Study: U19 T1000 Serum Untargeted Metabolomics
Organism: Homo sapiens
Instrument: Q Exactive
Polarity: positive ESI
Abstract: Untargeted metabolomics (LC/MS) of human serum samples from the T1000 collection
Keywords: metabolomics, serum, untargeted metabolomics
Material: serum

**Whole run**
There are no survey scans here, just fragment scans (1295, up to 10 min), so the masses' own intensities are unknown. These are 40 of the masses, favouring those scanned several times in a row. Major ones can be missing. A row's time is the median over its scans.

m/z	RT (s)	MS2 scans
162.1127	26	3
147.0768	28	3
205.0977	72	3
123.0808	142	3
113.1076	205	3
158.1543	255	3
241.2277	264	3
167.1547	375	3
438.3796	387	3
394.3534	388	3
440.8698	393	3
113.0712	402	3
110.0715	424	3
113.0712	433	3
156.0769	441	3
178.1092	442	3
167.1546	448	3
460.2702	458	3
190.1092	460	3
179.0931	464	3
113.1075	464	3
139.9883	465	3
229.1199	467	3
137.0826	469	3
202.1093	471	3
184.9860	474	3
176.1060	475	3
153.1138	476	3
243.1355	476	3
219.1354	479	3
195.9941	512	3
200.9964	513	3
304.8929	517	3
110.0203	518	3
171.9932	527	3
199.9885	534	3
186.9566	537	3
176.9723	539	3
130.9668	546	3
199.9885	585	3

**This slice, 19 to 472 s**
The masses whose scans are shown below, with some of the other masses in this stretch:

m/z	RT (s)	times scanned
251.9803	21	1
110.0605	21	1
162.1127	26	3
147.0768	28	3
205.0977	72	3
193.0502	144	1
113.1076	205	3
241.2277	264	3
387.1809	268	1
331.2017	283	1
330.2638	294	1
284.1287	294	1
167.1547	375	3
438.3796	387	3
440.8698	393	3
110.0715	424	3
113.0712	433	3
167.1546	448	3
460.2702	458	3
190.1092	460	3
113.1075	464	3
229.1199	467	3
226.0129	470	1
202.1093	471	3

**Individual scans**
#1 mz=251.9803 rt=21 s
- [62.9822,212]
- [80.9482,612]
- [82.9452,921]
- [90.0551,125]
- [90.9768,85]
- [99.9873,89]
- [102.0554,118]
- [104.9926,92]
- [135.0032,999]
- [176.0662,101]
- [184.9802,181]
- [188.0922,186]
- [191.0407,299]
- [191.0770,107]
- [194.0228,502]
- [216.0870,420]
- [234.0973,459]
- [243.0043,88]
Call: No confident match or formula.

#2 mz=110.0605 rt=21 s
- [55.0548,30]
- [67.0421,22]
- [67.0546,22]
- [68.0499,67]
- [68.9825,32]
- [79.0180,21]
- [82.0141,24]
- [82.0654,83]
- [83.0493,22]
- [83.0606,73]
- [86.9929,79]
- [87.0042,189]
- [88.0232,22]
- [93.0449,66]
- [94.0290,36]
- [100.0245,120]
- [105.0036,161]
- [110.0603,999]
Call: The ion is C6H8NO+. A better scan would help confirm this.

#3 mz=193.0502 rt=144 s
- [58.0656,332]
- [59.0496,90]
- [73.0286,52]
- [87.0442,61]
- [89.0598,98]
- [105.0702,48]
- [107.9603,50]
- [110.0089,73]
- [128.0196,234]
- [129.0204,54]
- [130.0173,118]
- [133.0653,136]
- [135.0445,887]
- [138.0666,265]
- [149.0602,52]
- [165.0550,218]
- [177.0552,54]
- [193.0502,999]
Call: Best ion formula, uncertain: C10H9O4+. Estimated probability 0.65.
Peak formulas, by exact mass: 73.0286: C3H5O2+; 105.0702: C8H9+ (loss of C2O4); 135.0445: C8H7O2+ (loss of C2H2O2); 149.0602: C9H9O2+ (loss of CO2); 165.0550: C9H9O3+ (loss of CO); 193.0502: precursor

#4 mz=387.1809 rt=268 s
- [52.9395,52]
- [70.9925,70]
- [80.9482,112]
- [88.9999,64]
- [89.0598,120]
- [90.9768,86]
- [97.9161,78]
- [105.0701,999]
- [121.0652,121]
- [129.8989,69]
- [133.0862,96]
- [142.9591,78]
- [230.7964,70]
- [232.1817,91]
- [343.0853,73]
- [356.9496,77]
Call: [M+H]+ of C22H26O6; best candidate, uncertain: Cc1ccc(C2OC3COC(c4ccc(C)cc4)OC3C(C(O)CO)O2)cc1. Estimated probability 0.66.
Peak formulas, by exact mass: 105.0701: C8H9+; 121.0652: C8H9O+
Structure candidates for C22H26O6 [M+H]+, most likely first: Cc1ccc(C2OC3COC(c4ccc(C)cc4)OC3C(C(O)CO)O2)cc1: 0.66; none of these: 0.34

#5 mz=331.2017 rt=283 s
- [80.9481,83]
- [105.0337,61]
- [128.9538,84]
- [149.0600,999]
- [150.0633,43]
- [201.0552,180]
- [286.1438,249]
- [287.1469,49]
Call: Losses from the precursor: C2H7N to 286.1438. Ranked ion formulas (unconfirmed): C19H27N2O3+ 0.37.

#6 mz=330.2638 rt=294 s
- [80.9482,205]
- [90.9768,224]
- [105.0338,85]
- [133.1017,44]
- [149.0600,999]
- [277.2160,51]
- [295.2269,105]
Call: Best ion formula, uncertain: C18H36NO4+. Estimated probability 0.68.
Peak formulas, by exact mass: 105.0338: C7H5O+; 133.1017: C10H13+; 149.0600: C9H9O2+; 277.2160: C18H29O2+ (loss of 2 H2O + NH3); 295.2269: C18H31O3+ (loss of H2O + NH3)

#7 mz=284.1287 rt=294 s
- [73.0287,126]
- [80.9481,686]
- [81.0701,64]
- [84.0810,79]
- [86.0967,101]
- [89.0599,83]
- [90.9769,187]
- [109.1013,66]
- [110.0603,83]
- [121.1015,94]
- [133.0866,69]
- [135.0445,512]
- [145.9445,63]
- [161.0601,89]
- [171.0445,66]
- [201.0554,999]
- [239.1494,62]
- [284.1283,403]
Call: C17H18NO3+; most likely C17H17NO3 as [M+H]+. No structure assigned. Estimated probability 0.86.
Peak formulas, by exact mass: 73.0287: C3H5O2+; 81.0701: C6H9+; 84.0810: C5H10N+; 86.0967: C5H12N+; 109.1013: C8H13+; 110.0603: C6H8NO+; 121.1015: C9H13+; 135.0445: C8H7O2+; 161.0601: C10H9O2+; 171.0445: C11H7O2+; 201.0554: C12H9O3+ (loss of C5H9N); 284.1283: precursor
Structure candidates for C17H17NO3 [M+H]+, most likely first: O=C(C=CC=Cc1ccc2c(c1)OCO2)N1C=CCCC1 (in silico): 0.11; none of these: 0.89

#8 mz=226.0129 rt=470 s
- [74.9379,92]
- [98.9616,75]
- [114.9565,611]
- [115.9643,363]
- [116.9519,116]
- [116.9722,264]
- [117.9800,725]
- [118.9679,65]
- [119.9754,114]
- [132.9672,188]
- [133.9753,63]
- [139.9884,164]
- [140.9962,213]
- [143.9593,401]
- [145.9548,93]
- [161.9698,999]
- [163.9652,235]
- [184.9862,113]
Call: Likely inorganic or metal-containing ion. Estimated probability 0.80.

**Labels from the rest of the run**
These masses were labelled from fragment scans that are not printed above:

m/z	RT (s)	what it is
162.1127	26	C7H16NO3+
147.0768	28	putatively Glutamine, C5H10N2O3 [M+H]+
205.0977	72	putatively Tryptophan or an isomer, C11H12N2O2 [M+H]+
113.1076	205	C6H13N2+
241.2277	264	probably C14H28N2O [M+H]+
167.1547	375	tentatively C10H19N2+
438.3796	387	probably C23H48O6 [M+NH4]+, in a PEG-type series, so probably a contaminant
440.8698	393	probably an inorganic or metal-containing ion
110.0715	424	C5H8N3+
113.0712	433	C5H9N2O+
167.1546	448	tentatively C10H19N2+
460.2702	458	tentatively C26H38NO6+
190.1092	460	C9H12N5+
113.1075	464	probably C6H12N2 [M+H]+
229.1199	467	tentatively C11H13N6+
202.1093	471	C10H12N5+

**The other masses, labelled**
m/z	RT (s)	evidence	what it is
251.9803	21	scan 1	unlabelled
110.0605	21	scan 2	probably C6H8NO+
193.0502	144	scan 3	tentatively C10H9O4+
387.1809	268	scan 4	tentatively Cc1ccc(C2OC3COC(c4ccc(C)cc4)OC3C(C(O)CO)O2)cc1, C22H26O6 [M+H]+
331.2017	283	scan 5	unlabelled
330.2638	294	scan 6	tentatively C18H36NO4+
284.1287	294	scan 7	probably C17H17NO3 [M+H]+
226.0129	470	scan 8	probably an inorganic or metal-containing ion